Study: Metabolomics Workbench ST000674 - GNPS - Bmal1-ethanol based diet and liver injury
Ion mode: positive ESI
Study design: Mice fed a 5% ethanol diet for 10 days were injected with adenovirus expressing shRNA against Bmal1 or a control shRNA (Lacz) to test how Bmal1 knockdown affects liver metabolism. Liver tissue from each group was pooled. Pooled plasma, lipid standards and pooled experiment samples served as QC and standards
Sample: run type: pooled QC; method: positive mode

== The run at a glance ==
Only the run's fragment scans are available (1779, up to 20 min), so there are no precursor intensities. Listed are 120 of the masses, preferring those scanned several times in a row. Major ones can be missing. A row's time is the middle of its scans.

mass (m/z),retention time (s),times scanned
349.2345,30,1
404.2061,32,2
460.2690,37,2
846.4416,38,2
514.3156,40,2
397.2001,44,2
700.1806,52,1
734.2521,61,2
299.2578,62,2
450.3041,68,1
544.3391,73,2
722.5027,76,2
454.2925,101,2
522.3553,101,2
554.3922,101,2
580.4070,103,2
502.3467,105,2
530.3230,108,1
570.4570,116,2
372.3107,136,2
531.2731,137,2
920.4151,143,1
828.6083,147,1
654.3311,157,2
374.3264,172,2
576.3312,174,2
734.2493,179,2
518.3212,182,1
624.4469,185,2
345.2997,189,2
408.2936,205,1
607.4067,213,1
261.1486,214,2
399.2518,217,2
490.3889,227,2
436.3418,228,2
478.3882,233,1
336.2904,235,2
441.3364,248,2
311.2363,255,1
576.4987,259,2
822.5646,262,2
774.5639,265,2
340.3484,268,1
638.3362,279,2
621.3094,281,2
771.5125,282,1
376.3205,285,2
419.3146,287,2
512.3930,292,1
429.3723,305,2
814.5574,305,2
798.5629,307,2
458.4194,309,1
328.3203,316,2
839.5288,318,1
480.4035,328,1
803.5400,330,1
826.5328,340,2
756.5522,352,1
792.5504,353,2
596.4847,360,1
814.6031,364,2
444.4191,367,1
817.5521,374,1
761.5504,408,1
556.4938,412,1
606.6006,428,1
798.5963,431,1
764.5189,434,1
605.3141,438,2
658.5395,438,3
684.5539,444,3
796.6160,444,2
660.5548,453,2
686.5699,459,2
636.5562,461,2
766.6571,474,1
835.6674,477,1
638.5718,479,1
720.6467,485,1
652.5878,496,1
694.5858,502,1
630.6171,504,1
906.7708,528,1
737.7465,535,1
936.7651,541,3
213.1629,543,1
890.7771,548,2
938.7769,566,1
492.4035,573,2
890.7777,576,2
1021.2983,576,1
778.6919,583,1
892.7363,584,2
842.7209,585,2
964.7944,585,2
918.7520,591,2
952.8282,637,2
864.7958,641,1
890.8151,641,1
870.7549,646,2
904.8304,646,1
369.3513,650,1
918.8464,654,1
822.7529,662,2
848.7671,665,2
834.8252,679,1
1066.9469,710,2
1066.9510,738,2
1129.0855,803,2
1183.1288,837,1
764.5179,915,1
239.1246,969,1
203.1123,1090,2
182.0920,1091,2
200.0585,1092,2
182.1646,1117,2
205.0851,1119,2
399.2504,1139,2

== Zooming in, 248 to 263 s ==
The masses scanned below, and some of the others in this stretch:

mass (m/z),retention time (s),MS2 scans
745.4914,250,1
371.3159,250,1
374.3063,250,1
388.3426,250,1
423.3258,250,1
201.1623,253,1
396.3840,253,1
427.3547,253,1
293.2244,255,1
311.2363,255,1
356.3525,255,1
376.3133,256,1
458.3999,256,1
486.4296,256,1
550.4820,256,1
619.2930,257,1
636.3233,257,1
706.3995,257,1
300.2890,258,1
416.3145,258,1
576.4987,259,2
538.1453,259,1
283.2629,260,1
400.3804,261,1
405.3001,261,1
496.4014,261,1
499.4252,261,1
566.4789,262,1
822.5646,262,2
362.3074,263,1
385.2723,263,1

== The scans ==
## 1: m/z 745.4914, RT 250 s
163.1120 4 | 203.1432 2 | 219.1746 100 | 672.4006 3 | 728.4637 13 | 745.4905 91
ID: [M+NH4]+ of C44H61N3O6; best candidate, uncertain: CC(C)(C)c1cc(Cn2c(=O)n(Cc3cc(C(C)(C)C)c(O)c(C(C)(C)C)c3)c(=O)n(Cc3cc(C(C)(C)C)c(O)c(C(C)(C)C)c3)c2=O)ccc1O.
Annotated peaks:
  163.1120 = C11H15O+
  219.1746 = C15H23O+
  728.4637 = C44H62N3O6+ loss of NH3
  745.4905 = precursor
Ranked candidates for C44H61N3O6 [M+NH4]+:
  67% CC(C)(C)c1cc(Cn2c(=O)n(Cc3cc(C(C)(C)C)c(O)c(C(C)(C)C)c3)c(=O)n(Cc3cc(C(C)(C)C)c(O)c(C(C)(C)C)c3)c2=O)ccc1O
  33% something else

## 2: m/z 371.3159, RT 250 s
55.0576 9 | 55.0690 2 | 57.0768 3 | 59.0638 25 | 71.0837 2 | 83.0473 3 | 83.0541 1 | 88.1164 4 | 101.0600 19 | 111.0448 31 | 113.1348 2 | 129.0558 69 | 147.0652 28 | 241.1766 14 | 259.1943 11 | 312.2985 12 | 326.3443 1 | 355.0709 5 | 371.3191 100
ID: [M+H]+ of C22H42O4; best candidate, uncertain: Di(2-ethylhexyl) adipate, CCCCC(CC)COC(=O)CCCCC(=O)OCC(CC)CCCC. Class: Fatty Acyls. This scan alone may not settle the call.
Annotated peaks:
  101.0600 = C5H9O2+
  111.0448 = C6H7O2+
  129.0558 = C6H9O3+
  147.0652 = C6H11O4+
  371.3191 = precursor
Ranked candidates for C22H42O4 [M+H]+:
  66% Di(2-ethylhexyl) adipate, CCCCC(CC)COC(=O)CCCCC(=O)OCC(CC)CCCC
  4% Dioctyl adipate, CCCCCCCCOC(=O)CCCCC(=O)OCCCCCCCC
  30% something else

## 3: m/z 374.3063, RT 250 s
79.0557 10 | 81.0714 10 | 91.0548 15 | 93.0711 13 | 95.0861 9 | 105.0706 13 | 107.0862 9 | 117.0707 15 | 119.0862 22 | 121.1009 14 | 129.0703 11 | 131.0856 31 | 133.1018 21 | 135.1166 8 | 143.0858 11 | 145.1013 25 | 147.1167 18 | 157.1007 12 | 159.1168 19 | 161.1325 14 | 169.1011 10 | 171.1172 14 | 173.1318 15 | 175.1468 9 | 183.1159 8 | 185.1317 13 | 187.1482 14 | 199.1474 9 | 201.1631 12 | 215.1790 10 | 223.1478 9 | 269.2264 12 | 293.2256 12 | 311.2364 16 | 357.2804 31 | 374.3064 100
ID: Best ion formula, uncertain: C24H40NO2+.
Annotated peaks:
  91.0548 = C7H7+
  93.0711 = C7H9+
  95.0861 = C7H11+
  105.0706 = C8H9+
  107.0862 = C8H11+
  117.0707 = C9H9+
  119.0862 = C9H11+
  121.1009 = C9H13+
  129.0703 = C10H9+
  131.0856 = C10H11+
  133.1018 = C10H13+
  135.1166 = C10H15+
  143.0858 = C11H11+
  145.1013 = C11H13+
  147.1167 = C11H15+
  157.1007 = C12H13+
  159.1168 = C12H15+
  161.1325 = C12H17+
  169.1011 = C13H13+
  171.1172 = C13H15+
  173.1318 = C13H17+
  185.1317 = C14H17+ loss of C10H23NO2
  187.1482 = C14H19+ loss of C10H21NO2
  199.1474 = C15H19+ loss of C9H21NO2
  201.1631 = C15H21+ loss of C9H19NO2
  215.1790 = C16H23+ loss of C8H17NO2
  269.2264 = C20H29+ loss of C4H11NO2
  293.2256 = C22H29+
  311.2364 = C22H31O+
  357.2804 = C24H37O2+ loss of NH3
  374.3064 = precursor

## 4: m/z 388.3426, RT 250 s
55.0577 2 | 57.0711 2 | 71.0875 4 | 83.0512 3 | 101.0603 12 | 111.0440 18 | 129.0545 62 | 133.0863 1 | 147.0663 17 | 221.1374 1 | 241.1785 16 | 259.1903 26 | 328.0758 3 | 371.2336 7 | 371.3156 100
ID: Elutes with scan 2, and the two masses fit one molecule, C22H42O4, as [M+H]+ there and [M+NH4]+ here. [M+NH4]+ of C22H42O4, probably Di(2-ethylhexyl) adipate, CCCCC(CC)COC(=O)CCCCC(=O)OCC(CC)CCCC. Class: Fatty Acyls.
Annotated peaks:
  101.0603 = C5H9O2+
  111.0440 = C6H7O2+
  129.0545 = C6H9O3+
  147.0663 = C6H11O4+
  259.1903 = C14H27O4+ from *OC(=O)CCCCC(=O)OCC(CC)CCCC
  371.3156 = C22H43O4+ loss of NH3
Ranked candidates for C22H42O4 [M+NH4]+:
  85% Di(2-ethylhexyl) adipate, CCCCC(CC)COC(=O)CCCCC(=O)OCC(CC)CCCC
  7% Dioctyl adipate, CCCCCCCCOC(=O)CCCCC(=O)OCCCCCCCC
  8% something else

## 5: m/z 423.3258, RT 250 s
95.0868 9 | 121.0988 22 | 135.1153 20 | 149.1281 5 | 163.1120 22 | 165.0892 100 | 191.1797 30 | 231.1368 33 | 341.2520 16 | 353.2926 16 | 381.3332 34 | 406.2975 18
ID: By mass alone: 149.1281 C6H17N2O2+, 95.0868 C7H11+.

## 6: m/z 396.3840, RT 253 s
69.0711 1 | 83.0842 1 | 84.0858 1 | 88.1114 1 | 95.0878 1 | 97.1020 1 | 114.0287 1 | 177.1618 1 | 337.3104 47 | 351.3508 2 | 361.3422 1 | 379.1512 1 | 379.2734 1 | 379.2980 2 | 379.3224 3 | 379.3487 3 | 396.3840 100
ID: Losses from the precursor: C3H9N to 337.3104. Ranked ion formulas (unconfirmed): C25H50NO2+ 0.66. Top candidate: [M+H]+ of C25H49NO2.

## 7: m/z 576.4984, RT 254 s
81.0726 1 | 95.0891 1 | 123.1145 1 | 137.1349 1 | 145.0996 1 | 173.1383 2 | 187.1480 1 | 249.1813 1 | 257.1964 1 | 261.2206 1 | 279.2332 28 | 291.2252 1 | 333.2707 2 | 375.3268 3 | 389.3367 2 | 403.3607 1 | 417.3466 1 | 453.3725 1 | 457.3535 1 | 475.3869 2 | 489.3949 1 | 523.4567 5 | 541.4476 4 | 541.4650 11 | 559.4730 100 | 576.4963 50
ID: Likely formula C36H62O4 ([M+NH4]+, ion C36H66NO4+).
Annotated peaks:
  279.2332 = C18H31O2+
  541.4650 = C36H61O3+ loss of H2O + NH3
  559.4730 = C36H63O4+ loss of NH3
  576.4963 = precursor

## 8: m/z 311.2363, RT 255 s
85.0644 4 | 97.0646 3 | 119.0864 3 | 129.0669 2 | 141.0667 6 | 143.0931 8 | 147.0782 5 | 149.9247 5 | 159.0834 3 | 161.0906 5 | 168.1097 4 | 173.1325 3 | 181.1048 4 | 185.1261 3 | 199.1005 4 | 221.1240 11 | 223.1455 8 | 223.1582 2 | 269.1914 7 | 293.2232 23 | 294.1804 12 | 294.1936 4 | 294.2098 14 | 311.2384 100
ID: Best ion formula, uncertain: C22H31O+. This scan alone may not settle the call.

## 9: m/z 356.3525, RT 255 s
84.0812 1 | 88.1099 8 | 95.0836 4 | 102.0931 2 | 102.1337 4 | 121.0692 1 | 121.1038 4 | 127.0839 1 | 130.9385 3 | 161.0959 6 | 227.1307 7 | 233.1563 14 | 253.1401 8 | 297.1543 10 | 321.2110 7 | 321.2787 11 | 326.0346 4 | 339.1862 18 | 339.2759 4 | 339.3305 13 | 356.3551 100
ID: Best ion formula, uncertain: C22H46NO2+.

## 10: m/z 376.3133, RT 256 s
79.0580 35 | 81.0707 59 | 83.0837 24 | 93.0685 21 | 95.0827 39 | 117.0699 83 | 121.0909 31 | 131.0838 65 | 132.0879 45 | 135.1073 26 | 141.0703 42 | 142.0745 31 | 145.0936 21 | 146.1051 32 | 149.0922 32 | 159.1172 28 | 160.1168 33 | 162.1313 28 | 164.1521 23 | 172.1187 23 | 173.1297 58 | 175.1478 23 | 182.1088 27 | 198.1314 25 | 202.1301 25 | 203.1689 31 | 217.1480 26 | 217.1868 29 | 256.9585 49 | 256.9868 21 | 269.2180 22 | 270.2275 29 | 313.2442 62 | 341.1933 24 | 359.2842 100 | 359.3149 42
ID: By mass alone: 172.1187 C6H14N5O+, 159.1172 C12H15+, 149.0922 C5H13N2O3+, 141.0703 C11H9+, 117.0699 C9H9+, 81.0707 C6H9+.

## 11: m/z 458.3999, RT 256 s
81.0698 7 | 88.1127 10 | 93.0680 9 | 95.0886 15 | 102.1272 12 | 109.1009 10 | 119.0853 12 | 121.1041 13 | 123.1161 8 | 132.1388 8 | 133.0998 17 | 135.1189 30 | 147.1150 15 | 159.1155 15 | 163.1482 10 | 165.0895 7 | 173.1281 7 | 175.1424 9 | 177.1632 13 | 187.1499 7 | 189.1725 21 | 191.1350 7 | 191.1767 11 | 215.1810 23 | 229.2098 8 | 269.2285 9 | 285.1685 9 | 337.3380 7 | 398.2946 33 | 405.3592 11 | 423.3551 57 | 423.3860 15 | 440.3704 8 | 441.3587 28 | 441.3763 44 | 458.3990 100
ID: Best ion formula, uncertain: C30H52NO2+.

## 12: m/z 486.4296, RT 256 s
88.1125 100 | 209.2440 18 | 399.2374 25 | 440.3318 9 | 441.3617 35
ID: By mass alone: 88.1125 C5H14N+. Ranked ion formulas (unconfirmed): C32H56NO2+ 0.55. Top candidate: [M+H]+ of C32H55NO2.

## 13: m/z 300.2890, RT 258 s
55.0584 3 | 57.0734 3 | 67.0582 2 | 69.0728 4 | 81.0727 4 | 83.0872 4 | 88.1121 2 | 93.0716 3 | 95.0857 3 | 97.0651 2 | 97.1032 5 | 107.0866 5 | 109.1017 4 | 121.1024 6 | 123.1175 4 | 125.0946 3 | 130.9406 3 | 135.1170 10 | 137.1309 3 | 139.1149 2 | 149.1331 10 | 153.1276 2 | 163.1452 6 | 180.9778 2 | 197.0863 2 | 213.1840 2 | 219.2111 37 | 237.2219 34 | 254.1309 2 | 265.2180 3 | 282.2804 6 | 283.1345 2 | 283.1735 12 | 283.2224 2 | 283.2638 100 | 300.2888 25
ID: Composition C18H38NO2+; not identified further.
Annotated peaks:
  107.0866 = C8H11+
  121.1024 = C9H13+
  135.1170 = C10H15+
  149.1331 = C11H17+
  219.2111 = C16H27+
  237.2219 = C16H29O+
  282.2804 = C18H36NO+ loss of H2O
  283.2638 = C18H35O2+ loss of NH3
  300.2888 = precursor

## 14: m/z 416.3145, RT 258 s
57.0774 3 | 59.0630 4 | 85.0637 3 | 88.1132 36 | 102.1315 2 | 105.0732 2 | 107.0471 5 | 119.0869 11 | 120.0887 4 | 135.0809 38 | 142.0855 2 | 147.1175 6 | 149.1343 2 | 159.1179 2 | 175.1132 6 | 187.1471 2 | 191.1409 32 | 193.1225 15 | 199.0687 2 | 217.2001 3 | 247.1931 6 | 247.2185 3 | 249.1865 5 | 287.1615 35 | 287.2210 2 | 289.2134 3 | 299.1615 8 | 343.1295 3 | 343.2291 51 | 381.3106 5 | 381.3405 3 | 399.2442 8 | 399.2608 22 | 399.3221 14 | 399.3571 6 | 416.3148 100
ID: Best ion formula, uncertain: C26H42NO3+. This spectrum alone may not be enough to confirm it.
Annotated peaks:
  88.1132 = C5H14N+
  119.0869 = C9H11+
  135.0809 = C9H11O+
  142.0855 = C7H12NO2+
  147.1175 = C11H15+
  159.1179 = C12H15+
  175.1132 = C12H15O+
  193.1225 = C12H17O2+
  247.1931 = C16H25NO+•
  249.1865 = C16H25O2+ loss of C10H17NO
  343.2291 = C22H31O3+ loss of C4H11N
  416.3148 = precursor

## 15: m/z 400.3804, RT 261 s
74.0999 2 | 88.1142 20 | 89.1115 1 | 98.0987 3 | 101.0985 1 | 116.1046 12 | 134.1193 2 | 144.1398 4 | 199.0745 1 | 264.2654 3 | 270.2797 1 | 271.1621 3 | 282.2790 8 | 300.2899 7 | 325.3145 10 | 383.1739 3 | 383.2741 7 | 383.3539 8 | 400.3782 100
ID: Likely formula C24H49NO3 ([M+H]+, ion C24H50NO3+).

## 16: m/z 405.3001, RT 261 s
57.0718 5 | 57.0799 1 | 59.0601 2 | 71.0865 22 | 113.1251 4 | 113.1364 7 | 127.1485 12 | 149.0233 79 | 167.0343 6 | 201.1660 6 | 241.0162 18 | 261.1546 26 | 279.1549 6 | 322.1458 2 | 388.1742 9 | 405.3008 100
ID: Likely formula C25H40O4 ([M+H]+, ion C25H41O4+). Class: Benzene and substituted derivatives. This scan alone may not settle the call.
Annotated peaks:
  71.0865 = C5H11+
  127.1485 = C9H19+
  149.0233 = C8H5O3+
  167.0343 = C8H7O4+
  405.3008 = precursor

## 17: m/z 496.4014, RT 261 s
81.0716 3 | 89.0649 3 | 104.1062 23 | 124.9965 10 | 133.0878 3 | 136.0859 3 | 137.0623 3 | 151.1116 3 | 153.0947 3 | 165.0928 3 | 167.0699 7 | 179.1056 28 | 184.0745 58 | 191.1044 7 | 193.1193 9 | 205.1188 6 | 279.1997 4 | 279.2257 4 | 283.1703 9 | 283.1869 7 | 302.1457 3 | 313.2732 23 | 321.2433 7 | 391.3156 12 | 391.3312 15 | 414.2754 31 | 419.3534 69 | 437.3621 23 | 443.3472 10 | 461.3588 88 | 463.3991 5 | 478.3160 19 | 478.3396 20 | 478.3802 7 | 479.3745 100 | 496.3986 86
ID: Losses from the precursor: NH3 to 479.3745. By mass alone: 104.1062 C5H14NO+.

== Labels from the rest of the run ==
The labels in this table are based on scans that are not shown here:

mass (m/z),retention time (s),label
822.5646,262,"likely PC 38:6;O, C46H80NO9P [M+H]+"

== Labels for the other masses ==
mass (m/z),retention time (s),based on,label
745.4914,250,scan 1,"tentatively CC(C)(C)c1cc(Cn2c(=O)n(Cc3cc(C(C)(C)C)c(O)c(C(C)(C)C)c3)c(=O)n(Cc3cc(C(C)(C)C)c(O)c(C(C)(C)C)c3)c2=O)ccc1O, C44H61N3O6 [M+NH4]+, usually a lab contaminant"
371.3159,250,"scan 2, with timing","probably [M+H]+ of the molecule that gives 388.3426 (likely Di(2-ethylhexyl) adipate), usually a lab contaminant"
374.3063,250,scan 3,tentatively C24H40NO2+
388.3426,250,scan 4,"likely Di(2-ethylhexyl) adipate, C22H42O4 [M+NH4]+, usually a lab contaminant"
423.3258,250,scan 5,unlabelled
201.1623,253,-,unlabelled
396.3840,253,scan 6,unlabelled
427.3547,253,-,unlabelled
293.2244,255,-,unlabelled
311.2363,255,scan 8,tentatively C22H31O+
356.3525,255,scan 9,tentatively C22H46NO2+
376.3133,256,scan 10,unlabelled
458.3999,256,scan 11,tentatively C30H52NO2+
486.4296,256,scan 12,unlabelled
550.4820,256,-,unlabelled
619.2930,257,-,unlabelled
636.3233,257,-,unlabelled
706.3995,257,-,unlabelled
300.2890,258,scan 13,C18H38NO2+
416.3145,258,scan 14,tentatively C26H42NO3+
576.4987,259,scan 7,probably C36H62O4 [M+NH4]+
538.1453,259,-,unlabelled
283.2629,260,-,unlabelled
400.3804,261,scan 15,probably C24H49NO3 [M+H]+
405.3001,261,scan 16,probably C25H40O4 [M+H]+
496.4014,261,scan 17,unlabelled
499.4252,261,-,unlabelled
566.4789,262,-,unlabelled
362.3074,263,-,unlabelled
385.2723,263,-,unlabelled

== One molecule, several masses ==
- At 250 s, 2 masses probably come from one molecule, likely Di(2-ethylhexyl) adipate (C22H42O4), usually a lab contaminant: 388.3426 [M+NH4]+ and 371.3159 [M+H]+.